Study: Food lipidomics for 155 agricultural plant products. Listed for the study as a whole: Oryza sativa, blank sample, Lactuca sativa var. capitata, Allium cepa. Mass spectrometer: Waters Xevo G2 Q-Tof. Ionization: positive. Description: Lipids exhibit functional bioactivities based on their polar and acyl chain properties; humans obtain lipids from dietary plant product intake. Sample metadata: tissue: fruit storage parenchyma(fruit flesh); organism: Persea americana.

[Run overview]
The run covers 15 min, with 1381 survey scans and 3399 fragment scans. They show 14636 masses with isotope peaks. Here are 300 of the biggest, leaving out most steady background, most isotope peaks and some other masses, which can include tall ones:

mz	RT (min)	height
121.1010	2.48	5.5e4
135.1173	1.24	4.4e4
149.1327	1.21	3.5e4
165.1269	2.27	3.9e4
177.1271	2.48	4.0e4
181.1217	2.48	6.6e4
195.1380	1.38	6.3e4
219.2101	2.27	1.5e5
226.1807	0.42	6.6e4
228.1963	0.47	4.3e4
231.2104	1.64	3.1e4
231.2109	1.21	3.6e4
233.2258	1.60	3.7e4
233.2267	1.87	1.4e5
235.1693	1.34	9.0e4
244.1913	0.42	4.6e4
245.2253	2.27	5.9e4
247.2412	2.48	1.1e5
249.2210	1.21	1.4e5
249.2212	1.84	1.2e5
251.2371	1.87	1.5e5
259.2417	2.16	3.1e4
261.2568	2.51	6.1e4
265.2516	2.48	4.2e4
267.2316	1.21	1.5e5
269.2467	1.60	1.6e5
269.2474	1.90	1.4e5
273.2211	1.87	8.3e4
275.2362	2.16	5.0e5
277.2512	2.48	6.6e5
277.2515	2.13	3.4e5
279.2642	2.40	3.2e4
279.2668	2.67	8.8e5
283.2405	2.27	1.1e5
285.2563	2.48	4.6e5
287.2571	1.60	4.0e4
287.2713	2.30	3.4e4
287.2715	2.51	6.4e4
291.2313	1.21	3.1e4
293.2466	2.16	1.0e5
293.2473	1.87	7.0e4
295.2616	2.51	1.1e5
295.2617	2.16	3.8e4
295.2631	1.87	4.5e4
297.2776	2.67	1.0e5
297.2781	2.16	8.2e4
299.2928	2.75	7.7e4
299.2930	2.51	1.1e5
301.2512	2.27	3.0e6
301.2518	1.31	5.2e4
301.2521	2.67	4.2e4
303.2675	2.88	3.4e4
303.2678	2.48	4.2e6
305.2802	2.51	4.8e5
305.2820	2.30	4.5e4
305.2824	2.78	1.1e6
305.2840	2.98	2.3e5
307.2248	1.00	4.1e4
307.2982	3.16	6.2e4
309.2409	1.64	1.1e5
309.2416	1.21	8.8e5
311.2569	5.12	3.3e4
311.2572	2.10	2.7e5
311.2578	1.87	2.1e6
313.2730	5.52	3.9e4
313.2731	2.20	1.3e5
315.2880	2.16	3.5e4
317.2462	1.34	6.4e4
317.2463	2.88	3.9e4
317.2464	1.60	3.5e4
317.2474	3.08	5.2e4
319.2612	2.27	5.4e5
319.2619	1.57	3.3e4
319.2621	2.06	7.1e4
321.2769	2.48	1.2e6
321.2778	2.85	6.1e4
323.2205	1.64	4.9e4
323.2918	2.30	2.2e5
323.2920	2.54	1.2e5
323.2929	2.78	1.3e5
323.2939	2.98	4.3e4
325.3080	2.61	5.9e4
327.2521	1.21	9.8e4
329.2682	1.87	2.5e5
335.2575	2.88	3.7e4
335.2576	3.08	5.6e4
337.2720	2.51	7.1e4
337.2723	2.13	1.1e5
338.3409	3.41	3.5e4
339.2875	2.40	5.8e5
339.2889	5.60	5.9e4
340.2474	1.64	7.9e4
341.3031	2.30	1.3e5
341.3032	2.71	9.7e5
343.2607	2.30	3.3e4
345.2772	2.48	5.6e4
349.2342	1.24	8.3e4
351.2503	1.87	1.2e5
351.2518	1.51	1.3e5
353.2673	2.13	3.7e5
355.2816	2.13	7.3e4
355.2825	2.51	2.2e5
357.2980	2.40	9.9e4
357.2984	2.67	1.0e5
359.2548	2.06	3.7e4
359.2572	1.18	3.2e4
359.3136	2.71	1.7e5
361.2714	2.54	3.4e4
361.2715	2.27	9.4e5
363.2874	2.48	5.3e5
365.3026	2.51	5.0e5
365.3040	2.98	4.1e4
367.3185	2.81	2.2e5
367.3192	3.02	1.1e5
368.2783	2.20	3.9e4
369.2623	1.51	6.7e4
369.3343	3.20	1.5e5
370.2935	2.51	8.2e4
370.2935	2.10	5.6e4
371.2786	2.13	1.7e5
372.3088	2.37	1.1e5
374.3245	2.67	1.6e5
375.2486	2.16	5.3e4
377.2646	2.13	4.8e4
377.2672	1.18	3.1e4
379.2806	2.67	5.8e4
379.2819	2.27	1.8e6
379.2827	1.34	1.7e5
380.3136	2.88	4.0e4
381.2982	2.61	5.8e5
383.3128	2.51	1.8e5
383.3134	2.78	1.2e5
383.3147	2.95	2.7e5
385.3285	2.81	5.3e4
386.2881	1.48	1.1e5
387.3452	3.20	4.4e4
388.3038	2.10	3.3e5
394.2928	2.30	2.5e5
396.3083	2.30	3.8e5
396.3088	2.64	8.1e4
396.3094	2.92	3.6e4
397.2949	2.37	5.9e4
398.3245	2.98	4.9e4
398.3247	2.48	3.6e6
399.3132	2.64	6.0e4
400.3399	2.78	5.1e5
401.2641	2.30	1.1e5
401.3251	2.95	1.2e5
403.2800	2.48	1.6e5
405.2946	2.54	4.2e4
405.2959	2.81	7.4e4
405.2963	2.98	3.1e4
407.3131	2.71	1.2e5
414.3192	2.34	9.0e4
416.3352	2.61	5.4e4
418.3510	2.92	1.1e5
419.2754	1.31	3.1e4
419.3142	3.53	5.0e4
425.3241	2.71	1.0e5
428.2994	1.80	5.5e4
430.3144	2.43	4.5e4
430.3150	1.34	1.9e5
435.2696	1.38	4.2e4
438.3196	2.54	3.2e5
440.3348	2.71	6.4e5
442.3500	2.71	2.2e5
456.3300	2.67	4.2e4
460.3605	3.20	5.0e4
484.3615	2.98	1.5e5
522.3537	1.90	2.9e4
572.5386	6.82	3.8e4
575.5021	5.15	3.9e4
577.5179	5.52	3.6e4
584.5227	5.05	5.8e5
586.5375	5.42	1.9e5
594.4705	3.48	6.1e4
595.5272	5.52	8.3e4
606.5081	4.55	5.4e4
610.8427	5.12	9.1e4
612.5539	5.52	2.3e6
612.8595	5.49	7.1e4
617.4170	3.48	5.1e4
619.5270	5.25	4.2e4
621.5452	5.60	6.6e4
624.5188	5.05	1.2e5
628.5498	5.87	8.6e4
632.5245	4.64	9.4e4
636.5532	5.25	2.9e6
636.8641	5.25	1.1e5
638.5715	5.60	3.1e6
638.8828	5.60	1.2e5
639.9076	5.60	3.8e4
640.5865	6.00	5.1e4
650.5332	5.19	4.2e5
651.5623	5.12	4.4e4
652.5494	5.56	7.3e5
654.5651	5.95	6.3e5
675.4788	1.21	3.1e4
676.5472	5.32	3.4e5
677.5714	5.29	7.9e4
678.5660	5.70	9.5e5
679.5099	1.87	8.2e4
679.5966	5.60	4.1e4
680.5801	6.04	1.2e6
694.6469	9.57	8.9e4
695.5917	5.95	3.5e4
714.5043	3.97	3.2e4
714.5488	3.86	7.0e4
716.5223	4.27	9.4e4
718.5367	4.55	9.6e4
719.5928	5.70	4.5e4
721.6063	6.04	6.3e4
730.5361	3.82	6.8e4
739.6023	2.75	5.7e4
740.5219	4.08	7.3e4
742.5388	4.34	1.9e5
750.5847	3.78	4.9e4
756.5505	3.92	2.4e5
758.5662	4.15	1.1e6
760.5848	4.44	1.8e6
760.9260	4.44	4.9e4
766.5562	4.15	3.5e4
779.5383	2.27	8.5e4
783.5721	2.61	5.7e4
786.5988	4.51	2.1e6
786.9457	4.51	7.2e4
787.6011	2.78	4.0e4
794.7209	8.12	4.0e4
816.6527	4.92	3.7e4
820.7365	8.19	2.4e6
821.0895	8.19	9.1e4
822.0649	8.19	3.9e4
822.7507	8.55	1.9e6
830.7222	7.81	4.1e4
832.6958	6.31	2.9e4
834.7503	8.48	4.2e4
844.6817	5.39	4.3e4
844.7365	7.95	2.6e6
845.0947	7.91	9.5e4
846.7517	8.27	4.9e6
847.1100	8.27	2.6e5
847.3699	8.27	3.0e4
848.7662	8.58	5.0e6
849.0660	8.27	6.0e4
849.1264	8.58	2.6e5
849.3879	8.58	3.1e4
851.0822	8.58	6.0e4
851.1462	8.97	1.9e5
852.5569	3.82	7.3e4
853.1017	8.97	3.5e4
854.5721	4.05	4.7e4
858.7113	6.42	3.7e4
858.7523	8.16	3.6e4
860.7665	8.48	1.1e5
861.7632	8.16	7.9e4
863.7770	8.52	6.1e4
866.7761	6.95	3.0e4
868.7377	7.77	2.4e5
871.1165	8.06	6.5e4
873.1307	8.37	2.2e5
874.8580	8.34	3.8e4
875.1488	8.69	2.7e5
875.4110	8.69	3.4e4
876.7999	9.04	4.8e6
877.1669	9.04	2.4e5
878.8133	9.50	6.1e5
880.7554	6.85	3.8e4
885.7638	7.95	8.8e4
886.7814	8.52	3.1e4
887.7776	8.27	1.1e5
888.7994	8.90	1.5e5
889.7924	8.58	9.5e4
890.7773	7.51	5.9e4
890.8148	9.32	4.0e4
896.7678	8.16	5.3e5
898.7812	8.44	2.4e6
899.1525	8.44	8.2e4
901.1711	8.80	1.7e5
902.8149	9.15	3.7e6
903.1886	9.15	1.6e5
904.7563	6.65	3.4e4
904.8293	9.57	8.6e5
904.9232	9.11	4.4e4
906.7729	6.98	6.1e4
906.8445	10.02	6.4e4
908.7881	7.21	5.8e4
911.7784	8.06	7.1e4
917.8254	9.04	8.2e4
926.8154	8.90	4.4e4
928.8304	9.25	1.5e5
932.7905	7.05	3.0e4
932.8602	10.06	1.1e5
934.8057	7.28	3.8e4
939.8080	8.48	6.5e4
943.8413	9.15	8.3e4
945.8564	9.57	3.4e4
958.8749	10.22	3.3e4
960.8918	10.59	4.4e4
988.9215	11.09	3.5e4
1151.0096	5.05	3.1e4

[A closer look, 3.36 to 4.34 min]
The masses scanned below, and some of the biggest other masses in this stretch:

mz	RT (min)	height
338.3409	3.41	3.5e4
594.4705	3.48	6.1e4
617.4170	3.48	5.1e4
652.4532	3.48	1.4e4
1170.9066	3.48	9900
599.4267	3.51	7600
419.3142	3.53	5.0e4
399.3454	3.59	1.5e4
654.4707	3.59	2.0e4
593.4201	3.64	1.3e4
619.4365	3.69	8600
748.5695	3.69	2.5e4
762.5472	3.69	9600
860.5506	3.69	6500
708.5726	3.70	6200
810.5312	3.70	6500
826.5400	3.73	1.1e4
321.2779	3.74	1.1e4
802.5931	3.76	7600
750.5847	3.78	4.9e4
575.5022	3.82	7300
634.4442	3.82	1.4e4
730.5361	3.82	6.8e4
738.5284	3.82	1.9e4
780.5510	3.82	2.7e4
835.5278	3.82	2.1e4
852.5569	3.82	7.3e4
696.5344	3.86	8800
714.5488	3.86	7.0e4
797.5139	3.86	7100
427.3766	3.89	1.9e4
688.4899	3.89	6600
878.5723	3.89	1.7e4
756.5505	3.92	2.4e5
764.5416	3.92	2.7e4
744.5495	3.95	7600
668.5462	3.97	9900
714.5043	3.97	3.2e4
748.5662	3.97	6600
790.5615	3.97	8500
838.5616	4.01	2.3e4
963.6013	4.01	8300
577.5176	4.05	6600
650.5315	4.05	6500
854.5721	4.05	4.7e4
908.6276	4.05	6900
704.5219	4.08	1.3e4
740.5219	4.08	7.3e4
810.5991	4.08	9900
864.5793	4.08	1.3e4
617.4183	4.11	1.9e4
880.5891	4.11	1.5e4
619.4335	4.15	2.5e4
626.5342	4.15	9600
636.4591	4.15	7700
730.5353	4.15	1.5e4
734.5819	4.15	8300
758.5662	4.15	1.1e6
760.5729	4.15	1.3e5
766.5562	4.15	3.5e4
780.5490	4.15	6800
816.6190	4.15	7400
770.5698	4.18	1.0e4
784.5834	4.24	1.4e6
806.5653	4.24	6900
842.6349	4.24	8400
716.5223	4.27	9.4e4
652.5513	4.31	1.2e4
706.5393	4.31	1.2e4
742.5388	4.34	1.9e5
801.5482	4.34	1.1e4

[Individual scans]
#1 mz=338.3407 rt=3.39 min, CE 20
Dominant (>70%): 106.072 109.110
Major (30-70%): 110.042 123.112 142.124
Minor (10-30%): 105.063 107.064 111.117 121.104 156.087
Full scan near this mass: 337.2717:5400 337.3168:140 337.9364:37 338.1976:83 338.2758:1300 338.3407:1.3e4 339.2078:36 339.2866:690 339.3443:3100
Composition C22H44NO+; not identified further. This scan alone may not settle the call. Some main peaks are unassigned, so the spectrum may be mixed.

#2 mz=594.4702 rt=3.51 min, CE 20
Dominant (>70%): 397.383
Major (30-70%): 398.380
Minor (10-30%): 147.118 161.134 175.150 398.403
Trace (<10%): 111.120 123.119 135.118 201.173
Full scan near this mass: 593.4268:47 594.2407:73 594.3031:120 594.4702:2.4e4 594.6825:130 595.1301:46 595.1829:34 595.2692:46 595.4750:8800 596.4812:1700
Composition C35H64NO6+; not identified further. Estimated probability 0.96. Likely class: Steroids and steroid derivatives.
Peaks:
397.383: C29H49+
398.380: C28H48N+

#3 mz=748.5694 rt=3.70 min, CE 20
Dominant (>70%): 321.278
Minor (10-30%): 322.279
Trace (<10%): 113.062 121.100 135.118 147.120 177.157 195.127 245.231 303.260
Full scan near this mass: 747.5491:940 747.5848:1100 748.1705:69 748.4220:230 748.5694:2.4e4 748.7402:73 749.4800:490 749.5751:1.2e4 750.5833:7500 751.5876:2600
No annotation.

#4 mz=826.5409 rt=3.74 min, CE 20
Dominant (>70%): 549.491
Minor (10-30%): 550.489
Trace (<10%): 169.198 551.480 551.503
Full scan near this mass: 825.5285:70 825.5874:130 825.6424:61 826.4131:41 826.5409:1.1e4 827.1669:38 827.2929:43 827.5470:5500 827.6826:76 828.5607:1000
Composition C41H81NO13P+; not identified further. Estimated probability 0.95. Likely class: Glycerophospholipids.

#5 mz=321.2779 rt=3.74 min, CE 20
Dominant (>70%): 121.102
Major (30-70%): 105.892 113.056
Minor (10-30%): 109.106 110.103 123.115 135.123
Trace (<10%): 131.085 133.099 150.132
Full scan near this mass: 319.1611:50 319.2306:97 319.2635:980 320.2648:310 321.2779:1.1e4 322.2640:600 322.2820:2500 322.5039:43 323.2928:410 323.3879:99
Best ion formula, uncertain: C21H37O2+. Some main peaks are unassigned, so the spectrum may be mixed.

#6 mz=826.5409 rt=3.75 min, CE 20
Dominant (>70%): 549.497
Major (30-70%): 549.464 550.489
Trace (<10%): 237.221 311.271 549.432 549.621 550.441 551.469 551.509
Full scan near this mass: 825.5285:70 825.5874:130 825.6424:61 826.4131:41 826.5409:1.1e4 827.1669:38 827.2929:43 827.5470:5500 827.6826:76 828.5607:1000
C41H81NO13P+; most likely C41H77O13P as [M+NH4]+. No structure assigned. Estimated probability 0.90. Likely class: Glycerophospholipids.
Peaks:
549.497: C32H70O4P+

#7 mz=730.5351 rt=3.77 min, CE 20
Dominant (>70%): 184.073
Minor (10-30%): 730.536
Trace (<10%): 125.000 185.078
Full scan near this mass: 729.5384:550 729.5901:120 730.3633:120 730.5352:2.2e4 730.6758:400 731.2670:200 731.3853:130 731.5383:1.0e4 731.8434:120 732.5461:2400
C40H77NO8P+; most likely C40H76NO8P as [M+H]+. No structure assigned. Estimated probability 0.94.
Peaks:
184.073: C5H15NO4P+
730.536: precursor

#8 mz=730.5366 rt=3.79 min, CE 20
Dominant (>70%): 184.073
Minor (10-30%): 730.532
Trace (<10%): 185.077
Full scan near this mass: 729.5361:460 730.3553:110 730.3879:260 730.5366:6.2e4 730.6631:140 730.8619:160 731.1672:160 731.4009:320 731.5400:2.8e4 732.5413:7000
Composition C40H77NO8P+; not identified further. Estimated probability 1.00. Likely class: Glycerophospholipids.
Peaks:
184.073: C5H15NO4P+
730.532: precursor

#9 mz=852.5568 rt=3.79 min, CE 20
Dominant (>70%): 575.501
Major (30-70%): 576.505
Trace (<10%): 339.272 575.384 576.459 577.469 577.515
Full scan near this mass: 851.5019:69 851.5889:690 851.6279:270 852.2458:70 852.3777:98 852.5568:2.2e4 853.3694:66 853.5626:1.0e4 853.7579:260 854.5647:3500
Fragments are those of a phosphatidylinositol. Mass fits PI 34:2, C43H79O13P, as [M+NH4]+.
Peaks:
575.501: C37H67O4+
577.515: C37H69O4+

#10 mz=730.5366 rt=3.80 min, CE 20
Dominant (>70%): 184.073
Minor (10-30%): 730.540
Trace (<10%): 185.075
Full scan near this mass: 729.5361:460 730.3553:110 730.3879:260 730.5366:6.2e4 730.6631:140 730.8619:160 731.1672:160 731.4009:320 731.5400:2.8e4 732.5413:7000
C40H77NO8P+; most likely C40H76NO8P as [M+H]+. No structure assigned. Estimated probability 0.94. Likely class: Glycerophospholipids.
Peaks:
184.073: C5H15NO4P+
730.540: precursor

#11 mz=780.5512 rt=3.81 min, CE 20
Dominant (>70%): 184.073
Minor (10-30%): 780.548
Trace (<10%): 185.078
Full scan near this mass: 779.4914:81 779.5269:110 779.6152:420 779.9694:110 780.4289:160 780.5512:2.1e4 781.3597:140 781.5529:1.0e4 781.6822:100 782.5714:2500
C44H79NO8P+; most likely C44H78NO8P as [M+H]+. No structure assigned. Estimated probability 0.97. Likely class: Glycerophospholipids.
Peaks:
184.073: C5H15NO4P+
780.548: precursor

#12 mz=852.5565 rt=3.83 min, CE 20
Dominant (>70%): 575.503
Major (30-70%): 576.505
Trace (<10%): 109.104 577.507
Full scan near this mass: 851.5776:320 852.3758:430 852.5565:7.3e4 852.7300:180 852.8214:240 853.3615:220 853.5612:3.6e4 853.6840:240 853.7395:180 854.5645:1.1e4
Level 3: PI 34:2 | C43H79O13P | [M+NH4]+.
Peaks:
575.503: C37H67O4+

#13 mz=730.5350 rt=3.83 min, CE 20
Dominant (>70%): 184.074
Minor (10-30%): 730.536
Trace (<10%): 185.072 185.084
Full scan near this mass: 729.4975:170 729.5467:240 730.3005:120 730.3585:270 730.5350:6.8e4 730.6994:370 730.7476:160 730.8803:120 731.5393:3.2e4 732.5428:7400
PC 32:2, C40H76NO8P, [M+H]+; phosphatidylcholine by its class-specific fragments. Only the total of carbons and double bonds is known.
Peaks:
184.074: C5H15NO4P+
730.536: precursor

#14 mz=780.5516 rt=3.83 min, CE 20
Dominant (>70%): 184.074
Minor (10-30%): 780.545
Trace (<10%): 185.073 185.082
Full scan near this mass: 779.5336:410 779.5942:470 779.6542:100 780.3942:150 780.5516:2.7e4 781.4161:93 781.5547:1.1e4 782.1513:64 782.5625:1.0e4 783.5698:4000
C44H79NO8P+; most likely C44H78NO8P as [M+H]+. No structure assigned. Estimated probability 0.92. Likely class: Glycerophospholipids.
Peaks:
184.074: C5H15NO4P+
780.545: precursor

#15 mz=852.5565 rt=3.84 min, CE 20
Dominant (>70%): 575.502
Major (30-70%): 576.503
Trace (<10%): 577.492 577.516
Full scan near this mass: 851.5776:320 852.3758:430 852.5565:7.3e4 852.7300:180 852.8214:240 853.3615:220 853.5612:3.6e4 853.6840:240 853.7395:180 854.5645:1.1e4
phosphatidylinositol; PI 34:2; C43H79O13P; [M+NH4]+.
Peaks:
575.502: C37H67O4+

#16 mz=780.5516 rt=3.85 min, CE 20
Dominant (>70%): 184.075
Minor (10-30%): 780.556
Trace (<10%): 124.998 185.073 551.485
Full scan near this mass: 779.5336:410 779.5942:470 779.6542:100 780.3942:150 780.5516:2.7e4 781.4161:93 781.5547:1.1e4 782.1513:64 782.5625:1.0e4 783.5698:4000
Fragments are those of a phosphatidylcholine. Mass fits PC 36:5, C44H78NO8P, as [M+H]+. Only the total of carbons and double bonds is known.
Peaks:
184.075: C12H10NO+
780.556: precursor

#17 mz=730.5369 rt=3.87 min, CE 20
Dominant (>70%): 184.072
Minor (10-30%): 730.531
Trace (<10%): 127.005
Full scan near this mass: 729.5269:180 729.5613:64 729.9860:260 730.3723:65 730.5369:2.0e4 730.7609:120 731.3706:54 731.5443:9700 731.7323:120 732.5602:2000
Level 3: PC 32:2 | C40H76NO8P | [M+H]+.
Peaks:
184.072: C5H15NO4P+
730.531: precursor

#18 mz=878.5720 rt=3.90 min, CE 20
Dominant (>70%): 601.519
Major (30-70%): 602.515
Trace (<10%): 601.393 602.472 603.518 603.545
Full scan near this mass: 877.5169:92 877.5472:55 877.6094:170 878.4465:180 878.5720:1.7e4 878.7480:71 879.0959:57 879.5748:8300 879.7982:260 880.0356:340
Composition C45H85NO13P+; not identified further. Estimated probability 1.00.
Peaks:
601.519: C39H69O4+
602.515: C38H68NO4+

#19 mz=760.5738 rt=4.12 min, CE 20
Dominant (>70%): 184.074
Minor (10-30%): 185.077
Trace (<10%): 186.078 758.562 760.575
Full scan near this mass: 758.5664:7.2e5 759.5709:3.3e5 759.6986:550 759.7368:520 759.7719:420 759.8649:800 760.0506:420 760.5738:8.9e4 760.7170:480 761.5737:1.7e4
Likely the lipid PC 34:2 (C42H80NO8P, [M+H]+). What was isolated is the M+2 isotope of that ion. Estimated probability 0.87.

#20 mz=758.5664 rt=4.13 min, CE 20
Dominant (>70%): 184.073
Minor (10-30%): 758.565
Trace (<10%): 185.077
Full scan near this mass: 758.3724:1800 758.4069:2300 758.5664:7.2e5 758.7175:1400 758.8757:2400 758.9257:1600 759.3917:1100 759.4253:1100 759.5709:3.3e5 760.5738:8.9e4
A weak lead: PC 34:2, C42H80NO8P, [M+H]+. Estimated probability 0.54.
Peaks:
184.073: C5H15NO4P+
758.565: precursor

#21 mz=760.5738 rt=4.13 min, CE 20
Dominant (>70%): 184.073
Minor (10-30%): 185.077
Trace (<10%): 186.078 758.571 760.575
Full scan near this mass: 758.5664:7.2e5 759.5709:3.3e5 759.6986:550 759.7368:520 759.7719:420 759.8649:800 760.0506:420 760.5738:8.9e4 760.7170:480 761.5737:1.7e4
Likely the lipid PC 34:2 (C42H80NO8P, [M+H]+). What was isolated is the M+2 isotope of that ion. Estimated probability 0.87.

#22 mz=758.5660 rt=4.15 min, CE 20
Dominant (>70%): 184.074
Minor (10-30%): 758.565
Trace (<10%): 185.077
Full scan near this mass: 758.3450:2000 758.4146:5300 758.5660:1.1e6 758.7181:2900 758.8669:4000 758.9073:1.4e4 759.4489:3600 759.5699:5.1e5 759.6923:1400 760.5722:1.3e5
A weak lead: PC 34:2, C42H80NO8P, [M+H]+. Estimated probability 0.54.
Peaks:
184.074: C5H15NO4P+
758.565: precursor

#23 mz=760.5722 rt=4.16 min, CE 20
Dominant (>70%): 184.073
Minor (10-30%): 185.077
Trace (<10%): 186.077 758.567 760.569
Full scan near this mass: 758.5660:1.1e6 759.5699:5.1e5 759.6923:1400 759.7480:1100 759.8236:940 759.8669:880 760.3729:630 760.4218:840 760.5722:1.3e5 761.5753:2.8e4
Likely the lipid PC 34:2 (C42H80NO8P, [M+H]+). What was isolated is the M+2 isotope of that ion. Estimated probability 0.76.

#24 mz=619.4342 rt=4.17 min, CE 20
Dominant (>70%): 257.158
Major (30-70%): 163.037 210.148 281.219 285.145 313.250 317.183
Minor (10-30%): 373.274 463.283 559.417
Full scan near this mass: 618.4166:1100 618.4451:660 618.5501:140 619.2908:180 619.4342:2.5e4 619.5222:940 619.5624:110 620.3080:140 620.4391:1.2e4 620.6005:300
Neutral losses: C2H4O2 to 559.417.

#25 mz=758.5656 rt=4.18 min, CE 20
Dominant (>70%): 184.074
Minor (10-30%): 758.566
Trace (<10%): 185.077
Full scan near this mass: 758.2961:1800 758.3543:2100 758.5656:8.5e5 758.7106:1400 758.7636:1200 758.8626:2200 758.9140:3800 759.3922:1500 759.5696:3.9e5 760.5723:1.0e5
A weak lead: PC 34:2, C42H80NO8P, [M+H]+. Estimated probability 0.54.
Peaks:
184.074: C5H15NO4P+
758.566: precursor

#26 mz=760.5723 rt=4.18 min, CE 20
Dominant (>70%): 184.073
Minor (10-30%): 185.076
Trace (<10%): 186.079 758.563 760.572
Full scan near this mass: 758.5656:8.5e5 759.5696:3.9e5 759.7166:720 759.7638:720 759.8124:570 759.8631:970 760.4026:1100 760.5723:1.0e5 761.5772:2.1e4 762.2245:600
Likely the lipid PC 34:2 (C42H80NO8P, [M+H]+). What was isolated is the M+2 isotope of that ion. Estimated probability 0.76.

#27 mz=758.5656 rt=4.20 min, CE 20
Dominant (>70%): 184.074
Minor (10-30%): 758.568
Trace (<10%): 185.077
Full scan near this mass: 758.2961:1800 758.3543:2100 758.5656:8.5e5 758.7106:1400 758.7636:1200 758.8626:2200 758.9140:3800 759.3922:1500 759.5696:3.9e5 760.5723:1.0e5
A weak lead: PC 34:2, C42H80NO8P, [M+H]+. Estimated probability 0.54.
Peaks:
184.074: C5H15NO4P+
758.568: precursor

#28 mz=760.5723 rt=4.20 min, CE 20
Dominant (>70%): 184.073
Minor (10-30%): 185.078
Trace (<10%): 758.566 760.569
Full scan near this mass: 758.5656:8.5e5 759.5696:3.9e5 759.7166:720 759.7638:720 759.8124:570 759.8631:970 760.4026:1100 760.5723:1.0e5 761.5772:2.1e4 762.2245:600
A weak lead: PC 34:2, C42H80NO8P, [M+H]+. What was isolated is the M+2 isotope of that ion. Estimated probability 0.50.

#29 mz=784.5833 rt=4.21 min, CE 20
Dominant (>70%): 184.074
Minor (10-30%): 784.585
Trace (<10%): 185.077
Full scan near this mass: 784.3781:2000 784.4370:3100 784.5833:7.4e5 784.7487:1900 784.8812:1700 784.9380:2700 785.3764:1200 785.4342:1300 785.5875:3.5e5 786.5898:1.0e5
C44H83NO8P+; most likely C44H82NO8P as [M+H]+. No structure assigned. Estimated probability 0.81. Likely class: Glycerophospholipids.
Peaks:
184.074: C5H15NO4P+
784.585: precursor

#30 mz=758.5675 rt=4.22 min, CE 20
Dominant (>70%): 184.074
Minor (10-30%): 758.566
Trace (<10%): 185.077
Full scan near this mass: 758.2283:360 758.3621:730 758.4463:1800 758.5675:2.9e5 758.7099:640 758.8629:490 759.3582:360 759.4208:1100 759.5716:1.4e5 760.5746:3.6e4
A weak lead: PC 34:2, C42H80NO8P, [M+H]+. Estimated probability 0.54.
Peaks:
184.074: C5H15NO4P+
758.566: precursor

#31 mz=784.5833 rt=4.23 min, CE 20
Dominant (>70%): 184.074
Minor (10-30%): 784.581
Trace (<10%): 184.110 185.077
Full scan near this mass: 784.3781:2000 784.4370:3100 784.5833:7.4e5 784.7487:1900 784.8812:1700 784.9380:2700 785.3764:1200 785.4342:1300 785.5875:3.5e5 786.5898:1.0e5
C44H83NO8P+; most likely C44H82NO8P as [M+H]+. No structure assigned. Estimated probability 0.81. Likely class: Glycerophospholipids.
Peaks:
184.074: C5H15NO4P+
784.581: precursor

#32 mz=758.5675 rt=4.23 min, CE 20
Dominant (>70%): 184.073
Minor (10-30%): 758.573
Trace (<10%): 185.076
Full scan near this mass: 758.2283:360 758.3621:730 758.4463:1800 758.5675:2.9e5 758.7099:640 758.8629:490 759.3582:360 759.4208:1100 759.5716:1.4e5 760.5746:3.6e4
A weak lead: PC 34:2, C42H80NO8P, [M+H]+. Estimated probability 0.54.
Peaks:
184.073: C5H15NO4P+
758.573: precursor

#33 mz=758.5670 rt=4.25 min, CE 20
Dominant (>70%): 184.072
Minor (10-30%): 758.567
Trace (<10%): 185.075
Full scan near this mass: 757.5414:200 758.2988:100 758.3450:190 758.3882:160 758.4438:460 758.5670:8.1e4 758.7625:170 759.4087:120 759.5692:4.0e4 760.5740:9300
Composition C42H81NO8P+; not identified further.

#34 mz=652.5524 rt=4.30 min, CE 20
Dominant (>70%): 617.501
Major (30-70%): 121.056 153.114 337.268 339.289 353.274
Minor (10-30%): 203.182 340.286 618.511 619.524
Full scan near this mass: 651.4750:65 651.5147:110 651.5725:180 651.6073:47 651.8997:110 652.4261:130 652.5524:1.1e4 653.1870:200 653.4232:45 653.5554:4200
Best ion formula, uncertain: C39H74NO6+. This scan alone may not settle the call.

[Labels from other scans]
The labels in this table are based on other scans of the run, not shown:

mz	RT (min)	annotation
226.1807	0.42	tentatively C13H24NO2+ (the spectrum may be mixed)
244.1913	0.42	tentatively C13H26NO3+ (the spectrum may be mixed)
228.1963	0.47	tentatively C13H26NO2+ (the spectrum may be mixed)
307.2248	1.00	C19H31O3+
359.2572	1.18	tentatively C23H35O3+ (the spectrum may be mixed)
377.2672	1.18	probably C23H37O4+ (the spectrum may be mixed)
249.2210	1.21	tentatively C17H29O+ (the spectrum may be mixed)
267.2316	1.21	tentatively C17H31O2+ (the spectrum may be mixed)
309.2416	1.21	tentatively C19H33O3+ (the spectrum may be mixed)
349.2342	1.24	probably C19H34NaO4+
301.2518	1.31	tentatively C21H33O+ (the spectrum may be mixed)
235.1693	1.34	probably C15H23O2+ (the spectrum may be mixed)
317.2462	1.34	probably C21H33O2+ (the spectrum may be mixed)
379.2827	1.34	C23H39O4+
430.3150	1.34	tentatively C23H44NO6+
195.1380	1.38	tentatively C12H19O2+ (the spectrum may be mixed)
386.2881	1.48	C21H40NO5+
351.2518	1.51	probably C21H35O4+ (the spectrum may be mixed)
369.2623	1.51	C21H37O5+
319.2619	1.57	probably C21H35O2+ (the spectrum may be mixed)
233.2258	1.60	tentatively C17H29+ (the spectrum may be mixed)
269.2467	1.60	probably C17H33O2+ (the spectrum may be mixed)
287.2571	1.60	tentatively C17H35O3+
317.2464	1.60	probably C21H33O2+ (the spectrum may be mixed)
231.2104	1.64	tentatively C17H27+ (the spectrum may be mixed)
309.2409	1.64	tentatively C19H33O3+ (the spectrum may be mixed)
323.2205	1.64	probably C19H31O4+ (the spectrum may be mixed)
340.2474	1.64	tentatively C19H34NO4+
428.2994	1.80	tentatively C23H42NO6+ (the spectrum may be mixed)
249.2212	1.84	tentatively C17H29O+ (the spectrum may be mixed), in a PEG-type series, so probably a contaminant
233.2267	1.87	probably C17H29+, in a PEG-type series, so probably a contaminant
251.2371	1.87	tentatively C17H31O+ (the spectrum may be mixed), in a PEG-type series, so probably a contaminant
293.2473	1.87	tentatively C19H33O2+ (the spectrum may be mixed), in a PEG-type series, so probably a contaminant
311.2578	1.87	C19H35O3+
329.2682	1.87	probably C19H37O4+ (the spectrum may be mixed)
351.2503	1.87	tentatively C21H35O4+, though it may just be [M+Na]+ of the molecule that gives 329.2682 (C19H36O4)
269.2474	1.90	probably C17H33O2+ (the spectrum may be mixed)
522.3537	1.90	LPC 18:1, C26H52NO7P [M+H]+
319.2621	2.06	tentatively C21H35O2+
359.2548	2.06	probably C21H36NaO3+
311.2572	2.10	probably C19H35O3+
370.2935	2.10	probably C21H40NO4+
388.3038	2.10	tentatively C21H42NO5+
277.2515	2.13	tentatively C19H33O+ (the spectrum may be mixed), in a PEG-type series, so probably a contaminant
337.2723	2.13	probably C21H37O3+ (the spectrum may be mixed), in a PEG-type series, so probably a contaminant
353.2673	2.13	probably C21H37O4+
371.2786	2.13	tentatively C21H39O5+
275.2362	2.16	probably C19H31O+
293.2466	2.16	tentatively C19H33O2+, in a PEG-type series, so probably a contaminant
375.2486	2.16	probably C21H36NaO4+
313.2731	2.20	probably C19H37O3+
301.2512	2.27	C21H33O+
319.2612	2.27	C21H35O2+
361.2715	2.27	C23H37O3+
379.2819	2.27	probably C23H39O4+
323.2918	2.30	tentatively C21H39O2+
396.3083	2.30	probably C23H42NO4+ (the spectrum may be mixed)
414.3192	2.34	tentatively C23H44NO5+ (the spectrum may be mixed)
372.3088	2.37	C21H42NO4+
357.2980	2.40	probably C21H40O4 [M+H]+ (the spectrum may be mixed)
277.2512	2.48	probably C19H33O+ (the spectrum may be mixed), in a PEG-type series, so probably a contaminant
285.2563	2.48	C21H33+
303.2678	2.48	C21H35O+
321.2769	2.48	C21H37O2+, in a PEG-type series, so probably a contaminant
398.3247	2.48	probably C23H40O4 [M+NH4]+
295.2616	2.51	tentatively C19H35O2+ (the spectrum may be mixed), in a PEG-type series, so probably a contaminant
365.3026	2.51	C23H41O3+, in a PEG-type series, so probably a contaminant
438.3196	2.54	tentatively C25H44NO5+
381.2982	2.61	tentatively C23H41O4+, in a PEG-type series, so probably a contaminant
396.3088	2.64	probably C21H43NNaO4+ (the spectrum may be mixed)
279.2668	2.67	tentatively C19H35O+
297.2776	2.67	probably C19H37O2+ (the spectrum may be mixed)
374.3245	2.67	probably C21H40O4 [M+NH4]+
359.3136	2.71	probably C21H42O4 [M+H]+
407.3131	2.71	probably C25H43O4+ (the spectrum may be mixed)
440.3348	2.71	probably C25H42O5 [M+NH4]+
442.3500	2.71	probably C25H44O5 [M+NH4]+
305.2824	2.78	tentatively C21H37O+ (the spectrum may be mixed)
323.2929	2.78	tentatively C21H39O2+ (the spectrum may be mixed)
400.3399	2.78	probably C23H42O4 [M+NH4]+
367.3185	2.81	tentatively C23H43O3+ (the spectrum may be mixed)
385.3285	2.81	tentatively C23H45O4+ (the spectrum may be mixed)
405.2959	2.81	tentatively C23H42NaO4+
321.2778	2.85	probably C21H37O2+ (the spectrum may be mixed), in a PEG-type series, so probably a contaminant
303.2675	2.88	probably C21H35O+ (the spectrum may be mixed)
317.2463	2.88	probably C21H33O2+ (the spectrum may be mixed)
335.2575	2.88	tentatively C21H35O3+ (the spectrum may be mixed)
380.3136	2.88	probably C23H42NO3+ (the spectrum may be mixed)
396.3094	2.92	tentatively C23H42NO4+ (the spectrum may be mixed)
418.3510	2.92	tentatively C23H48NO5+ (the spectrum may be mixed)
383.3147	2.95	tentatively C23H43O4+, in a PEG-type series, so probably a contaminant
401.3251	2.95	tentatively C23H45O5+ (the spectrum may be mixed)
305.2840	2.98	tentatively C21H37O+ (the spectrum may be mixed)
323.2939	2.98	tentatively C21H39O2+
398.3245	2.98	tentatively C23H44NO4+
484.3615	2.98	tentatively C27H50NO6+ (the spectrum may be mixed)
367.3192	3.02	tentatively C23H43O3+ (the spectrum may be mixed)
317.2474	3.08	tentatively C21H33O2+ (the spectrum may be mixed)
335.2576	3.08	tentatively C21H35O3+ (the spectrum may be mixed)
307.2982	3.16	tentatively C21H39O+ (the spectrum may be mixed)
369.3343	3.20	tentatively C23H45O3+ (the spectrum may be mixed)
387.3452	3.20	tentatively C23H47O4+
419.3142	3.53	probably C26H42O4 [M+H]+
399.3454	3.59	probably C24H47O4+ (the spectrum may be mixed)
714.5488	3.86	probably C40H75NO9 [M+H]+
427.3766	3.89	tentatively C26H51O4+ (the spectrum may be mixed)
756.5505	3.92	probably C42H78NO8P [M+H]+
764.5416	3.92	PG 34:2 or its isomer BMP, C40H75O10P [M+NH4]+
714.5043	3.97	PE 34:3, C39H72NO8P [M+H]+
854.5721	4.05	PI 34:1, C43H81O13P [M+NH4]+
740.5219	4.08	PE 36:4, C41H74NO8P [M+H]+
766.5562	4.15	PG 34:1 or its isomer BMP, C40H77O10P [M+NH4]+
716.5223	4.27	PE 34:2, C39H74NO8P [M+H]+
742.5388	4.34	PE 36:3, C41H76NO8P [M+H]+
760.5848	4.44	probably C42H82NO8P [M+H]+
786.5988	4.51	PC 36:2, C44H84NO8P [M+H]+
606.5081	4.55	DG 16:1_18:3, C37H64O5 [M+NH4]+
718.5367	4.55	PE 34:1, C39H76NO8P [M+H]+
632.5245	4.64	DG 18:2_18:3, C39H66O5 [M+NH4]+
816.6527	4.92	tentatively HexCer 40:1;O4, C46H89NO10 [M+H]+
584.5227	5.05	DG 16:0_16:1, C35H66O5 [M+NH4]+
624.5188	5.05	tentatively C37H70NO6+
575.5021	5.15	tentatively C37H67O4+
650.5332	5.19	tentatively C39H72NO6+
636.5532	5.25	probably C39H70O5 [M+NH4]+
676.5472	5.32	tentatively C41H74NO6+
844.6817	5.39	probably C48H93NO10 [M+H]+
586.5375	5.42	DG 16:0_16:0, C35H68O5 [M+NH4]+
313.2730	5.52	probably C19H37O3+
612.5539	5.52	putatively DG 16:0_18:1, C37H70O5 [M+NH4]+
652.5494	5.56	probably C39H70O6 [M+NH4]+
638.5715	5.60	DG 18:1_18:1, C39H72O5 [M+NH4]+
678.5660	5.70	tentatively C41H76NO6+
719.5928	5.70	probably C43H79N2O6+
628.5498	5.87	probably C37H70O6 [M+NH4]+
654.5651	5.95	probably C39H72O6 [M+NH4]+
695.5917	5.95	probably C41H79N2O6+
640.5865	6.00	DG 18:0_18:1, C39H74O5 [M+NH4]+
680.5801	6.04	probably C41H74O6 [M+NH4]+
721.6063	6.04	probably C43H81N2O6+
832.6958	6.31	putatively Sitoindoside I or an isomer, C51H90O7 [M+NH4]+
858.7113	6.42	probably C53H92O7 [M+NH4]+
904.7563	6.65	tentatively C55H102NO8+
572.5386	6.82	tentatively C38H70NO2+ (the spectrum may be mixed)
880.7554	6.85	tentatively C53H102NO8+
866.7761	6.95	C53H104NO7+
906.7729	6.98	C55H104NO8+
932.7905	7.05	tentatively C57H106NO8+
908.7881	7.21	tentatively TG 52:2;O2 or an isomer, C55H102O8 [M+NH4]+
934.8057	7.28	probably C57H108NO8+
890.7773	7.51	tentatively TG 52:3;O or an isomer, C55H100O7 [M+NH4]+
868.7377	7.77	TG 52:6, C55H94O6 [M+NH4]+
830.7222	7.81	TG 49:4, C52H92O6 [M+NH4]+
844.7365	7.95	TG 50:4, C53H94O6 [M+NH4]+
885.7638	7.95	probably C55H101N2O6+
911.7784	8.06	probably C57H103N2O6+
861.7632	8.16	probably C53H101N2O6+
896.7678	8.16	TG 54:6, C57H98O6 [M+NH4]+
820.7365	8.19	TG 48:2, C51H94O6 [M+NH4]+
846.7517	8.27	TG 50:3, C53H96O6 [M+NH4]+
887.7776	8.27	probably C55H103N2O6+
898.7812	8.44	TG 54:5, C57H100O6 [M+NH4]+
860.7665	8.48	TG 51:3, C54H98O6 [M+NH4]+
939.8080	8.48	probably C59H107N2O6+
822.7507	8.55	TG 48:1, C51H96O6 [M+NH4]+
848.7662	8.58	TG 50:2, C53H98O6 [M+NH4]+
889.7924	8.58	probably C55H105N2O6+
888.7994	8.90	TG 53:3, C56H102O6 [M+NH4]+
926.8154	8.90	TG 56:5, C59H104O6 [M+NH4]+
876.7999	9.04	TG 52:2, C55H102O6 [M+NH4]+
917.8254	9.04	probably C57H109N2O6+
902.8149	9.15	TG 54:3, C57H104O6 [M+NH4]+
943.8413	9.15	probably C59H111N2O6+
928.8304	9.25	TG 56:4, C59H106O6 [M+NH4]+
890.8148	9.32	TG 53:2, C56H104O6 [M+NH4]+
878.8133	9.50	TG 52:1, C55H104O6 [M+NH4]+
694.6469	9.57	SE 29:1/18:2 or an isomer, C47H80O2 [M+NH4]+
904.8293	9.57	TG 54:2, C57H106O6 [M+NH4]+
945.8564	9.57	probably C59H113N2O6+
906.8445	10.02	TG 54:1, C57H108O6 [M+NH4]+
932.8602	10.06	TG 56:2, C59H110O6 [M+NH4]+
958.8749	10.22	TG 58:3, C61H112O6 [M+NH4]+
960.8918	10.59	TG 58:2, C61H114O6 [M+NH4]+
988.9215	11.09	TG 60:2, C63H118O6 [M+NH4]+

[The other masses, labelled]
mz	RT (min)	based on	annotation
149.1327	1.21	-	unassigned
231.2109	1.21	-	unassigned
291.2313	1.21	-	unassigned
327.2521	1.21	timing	probably [M+H]+ of the molecule that gives 349.2342 (C19H34O4)
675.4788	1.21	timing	probably [2M+Na]+ of the molecule that gives 349.2342 (C19H34O4)
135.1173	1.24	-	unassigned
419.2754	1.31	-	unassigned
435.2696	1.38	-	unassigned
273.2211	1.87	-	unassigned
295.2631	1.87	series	likely an ethoxylated polymer, one of a series 44.026 Da apart in neutral mass
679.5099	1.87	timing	probably [2M+Na]+ of the molecule that gives 329.2682 (C19H36O4)
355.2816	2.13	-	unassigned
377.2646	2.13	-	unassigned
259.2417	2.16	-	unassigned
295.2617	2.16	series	likely an ethoxylated polymer, one of a series 44.026 Da apart in neutral mass
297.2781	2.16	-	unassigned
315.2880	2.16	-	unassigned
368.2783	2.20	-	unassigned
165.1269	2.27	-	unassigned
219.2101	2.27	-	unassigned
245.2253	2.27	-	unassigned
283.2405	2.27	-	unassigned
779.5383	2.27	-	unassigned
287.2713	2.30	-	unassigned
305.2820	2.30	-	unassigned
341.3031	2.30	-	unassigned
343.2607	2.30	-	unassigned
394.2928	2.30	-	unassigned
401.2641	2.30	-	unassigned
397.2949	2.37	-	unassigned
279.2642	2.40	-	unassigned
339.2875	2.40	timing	probably [M+H-H2O]+ of the molecule that gives 357.2980 (C21H40O4)
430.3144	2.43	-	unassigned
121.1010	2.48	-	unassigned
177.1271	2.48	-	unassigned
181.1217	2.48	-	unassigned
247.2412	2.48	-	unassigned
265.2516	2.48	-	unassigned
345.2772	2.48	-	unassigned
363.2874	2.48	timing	probably [M+H-H2O]+ of the molecule that gives 398.3247 (C23H40O4)
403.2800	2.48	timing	probably [M+Na]+ of the molecule that gives 398.3247 (C23H40O4)
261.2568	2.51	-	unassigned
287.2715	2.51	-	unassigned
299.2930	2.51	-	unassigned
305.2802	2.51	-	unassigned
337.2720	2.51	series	likely an ethoxylated polymer, one of a series 44.026 Da apart in neutral mass
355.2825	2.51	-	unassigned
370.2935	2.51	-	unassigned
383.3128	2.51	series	likely an ethoxylated polymer, one of a series 44.026 Da apart in neutral mass
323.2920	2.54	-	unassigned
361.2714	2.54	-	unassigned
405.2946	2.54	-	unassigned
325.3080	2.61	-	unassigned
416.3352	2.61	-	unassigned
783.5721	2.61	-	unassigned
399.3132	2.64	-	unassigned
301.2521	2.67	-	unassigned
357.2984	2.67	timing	probably [M+H]+ of the molecule that gives 374.3245 (C21H40O4)
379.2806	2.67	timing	probably [M+Na]+ of the molecule that gives 374.3245 (C21H40O4)
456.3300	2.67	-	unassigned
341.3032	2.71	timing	probably [M+H-H2O]+ of the molecule that gives 359.3136 (C21H42O4)
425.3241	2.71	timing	probably [M+H]+ of the molecule that gives 442.3500 (C25H44O5)
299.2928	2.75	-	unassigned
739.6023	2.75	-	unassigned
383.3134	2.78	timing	probably [M+H]+ of the molecule that gives 400.3399 (C23H42O4)
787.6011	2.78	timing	probably [2M+Na]+ of the molecule that gives 400.3399 (C23H42O4)
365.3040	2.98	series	likely an ethoxylated polymer, one of a series 44.026 Da apart in neutral mass
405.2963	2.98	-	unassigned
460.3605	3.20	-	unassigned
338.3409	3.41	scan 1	probably C22H44NO+ (the spectrum may be mixed)
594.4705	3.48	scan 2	C35H64NO6+
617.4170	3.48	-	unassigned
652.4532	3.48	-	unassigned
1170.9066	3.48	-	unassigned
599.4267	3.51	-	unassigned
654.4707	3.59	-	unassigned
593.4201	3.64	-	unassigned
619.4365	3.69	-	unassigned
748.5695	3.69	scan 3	unassigned
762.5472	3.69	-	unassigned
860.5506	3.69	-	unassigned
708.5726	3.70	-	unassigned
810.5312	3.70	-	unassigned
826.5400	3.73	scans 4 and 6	probably C41H77O13P [M+NH4]+
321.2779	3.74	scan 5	tentatively C21H37O2+ (the spectrum may be mixed)
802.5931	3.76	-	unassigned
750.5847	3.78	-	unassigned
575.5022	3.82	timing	probably an in-source fragment of the molecule that gives 852.5569 (PI 34:2)
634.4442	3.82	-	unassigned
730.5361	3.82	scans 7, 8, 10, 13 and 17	PC 32:2, C40H76NO8P [M+H]+
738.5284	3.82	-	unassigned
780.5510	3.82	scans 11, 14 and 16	PC 36:5, C44H78NO8P [M+H]+
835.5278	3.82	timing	probably [M+H]+ of the molecule that gives 852.5569 (PI 34:2)
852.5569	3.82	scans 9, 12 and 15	PI 34:2, C43H79O13P [M+NH4]+
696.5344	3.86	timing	probably [M+H-H2O]+ of the molecule that gives 714.5488 (C40H75NO9)
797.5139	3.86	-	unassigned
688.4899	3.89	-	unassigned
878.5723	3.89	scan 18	C45H85NO13P+
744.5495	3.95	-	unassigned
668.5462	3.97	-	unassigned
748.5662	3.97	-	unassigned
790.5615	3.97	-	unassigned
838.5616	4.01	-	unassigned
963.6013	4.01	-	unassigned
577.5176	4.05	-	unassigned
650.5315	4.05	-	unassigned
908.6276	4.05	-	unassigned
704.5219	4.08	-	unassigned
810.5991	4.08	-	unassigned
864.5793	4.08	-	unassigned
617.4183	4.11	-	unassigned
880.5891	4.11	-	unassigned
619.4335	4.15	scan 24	unassigned
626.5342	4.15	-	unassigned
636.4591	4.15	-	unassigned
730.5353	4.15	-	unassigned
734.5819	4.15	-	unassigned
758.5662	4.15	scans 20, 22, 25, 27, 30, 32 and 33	tentatively PC 34:2, C42H80NO8P [M+H]+
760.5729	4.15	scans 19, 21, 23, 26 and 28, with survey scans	probably an isotope peak of 758.5662
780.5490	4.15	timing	probably [M+Na]+ of the molecule that gives 758.5662 (tentatively PC 34:2)
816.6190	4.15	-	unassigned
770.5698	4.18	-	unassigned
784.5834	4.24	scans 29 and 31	probably C44H82NO8P [M+H]+
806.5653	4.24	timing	probably [M+Na]+ of the molecule that gives 784.5834 (C44H82NO8P)
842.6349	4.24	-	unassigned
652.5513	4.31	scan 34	tentatively C39H74NO6+
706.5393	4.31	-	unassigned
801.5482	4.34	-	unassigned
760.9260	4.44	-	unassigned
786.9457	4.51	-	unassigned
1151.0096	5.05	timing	probably [2M+NH4]+ of the molecule that gives 584.5227 (DG 16:0_16:1)
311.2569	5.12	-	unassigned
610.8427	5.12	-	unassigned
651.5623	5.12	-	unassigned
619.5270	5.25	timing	probably [M+H]+ of the molecule that gives 636.5532 (C39H70O5)
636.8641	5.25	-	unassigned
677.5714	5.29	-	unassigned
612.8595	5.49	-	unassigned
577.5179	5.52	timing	probably [M+H-H2O]+ of the molecule that gives 612.5539 (putatively DG 16:0_18:1)
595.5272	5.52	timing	probably [M+H]+ of the molecule that gives 612.5539 (putatively DG 16:0_18:1)
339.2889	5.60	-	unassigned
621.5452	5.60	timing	probably [M+H]+ of the molecule that gives 638.5715 (DG 18:1_18:1)
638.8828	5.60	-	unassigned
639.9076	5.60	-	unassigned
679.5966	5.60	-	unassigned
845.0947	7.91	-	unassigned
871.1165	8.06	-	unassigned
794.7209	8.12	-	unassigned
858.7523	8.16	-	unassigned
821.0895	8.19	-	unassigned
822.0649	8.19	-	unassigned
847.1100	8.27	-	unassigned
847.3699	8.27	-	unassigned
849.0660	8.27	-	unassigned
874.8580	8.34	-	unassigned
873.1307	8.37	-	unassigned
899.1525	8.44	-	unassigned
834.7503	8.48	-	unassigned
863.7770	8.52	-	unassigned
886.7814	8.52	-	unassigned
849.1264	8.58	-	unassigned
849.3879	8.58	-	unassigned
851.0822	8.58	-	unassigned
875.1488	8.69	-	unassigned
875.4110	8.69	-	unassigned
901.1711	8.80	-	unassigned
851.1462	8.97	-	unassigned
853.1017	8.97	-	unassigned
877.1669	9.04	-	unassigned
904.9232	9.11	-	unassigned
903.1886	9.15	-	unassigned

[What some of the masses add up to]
- At 1.24 min, 3 masses probably come from one molecule, C19H34O4: 349.2342 [M+Na]+, 327.2521 [M+H]+ and 675.4788 [2M+Na]+.
- At 1.87 min, 2 masses probably come from one molecule, C19H36O4: 329.2682 [M+H]+ and 679.5099 [2M+Na]+.
- At 2.40 min, 2 masses probably come from one molecule, C21H40O4: 357.2980 [M+H]+ and 339.2875 [M+H-H2O]+.
- At 2.48 min, 3 masses probably come from one molecule, C23H40O4: 398.3247 [M+NH4]+, 403.2800 [M+Na]+ and 363.2874 [M+H-H2O]+.
- At 2.67 min, 3 masses probably come from one molecule, C21H40O4: 374.3245 [M+NH4]+, 357.2984 [M+H]+ and 379.2806 [M+Na]+.
- At 2.71 min, 2 masses probably come from one molecule, C25H44O5: 442.3500 [M+NH4]+ and 425.3241 [M+H]+.
- At 2.71 min, 2 masses probably come from one molecule, C21H42O4: 359.3136 [M+H]+ and 341.3032 [M+H-H2O]+.
- At 2.78 min, 3 masses probably come from one molecule, C23H42O4: 400.3399 [M+NH4]+, 383.3134 [M+H]+ and 787.6011 [2M+Na]+.
- At 3.82 min, 3 masses probably come from one molecule, PI 34:2 (C43H79O13P): 852.5569 [M+NH4]+, 835.5278 [M+H]+ and 575.5022 fragment.
- At 3.86 min, 2 masses probably come from one molecule, C40H75NO9: 714.5488 [M+H]+ and 696.5344 [M+H-H2O]+.
- At 4.15 min, 2 masses probably come from one molecule, tentatively PC 34:2 (C42H80NO8P): 758.5662 [M+H]+ and 780.5490 [M+Na]+.
- At 4.24 min, 2 masses probably come from one molecule, C44H82NO8P: 784.5834 [M+H]+ and 806.5653 [M+Na]+.
- At 5.05 min, 2 masses probably come from one molecule, DG 16:0_16:1 (C35H66O5): 584.5227 [M+NH4]+ and 1151.0096 [2M+NH4]+.
- At 5.25 min, 2 masses probably come from one molecule, C39H70O5: 636.5532 [M+NH4]+ and 619.5270 [M+H]+.
- At 5.52 min, 3 masses probably come from one molecule, putatively DG 16:0_18:1 (C37H70O5): 612.5539 [M+NH4]+, 595.5272 [M+H]+ and 577.5179 [M+H-H2O]+.
- At 5.60 min, 2 masses probably come from one molecule, DG 18:1_18:1 (C39H72O5): 638.5715 [M+NH4]+ and 621.5452 [M+H]+.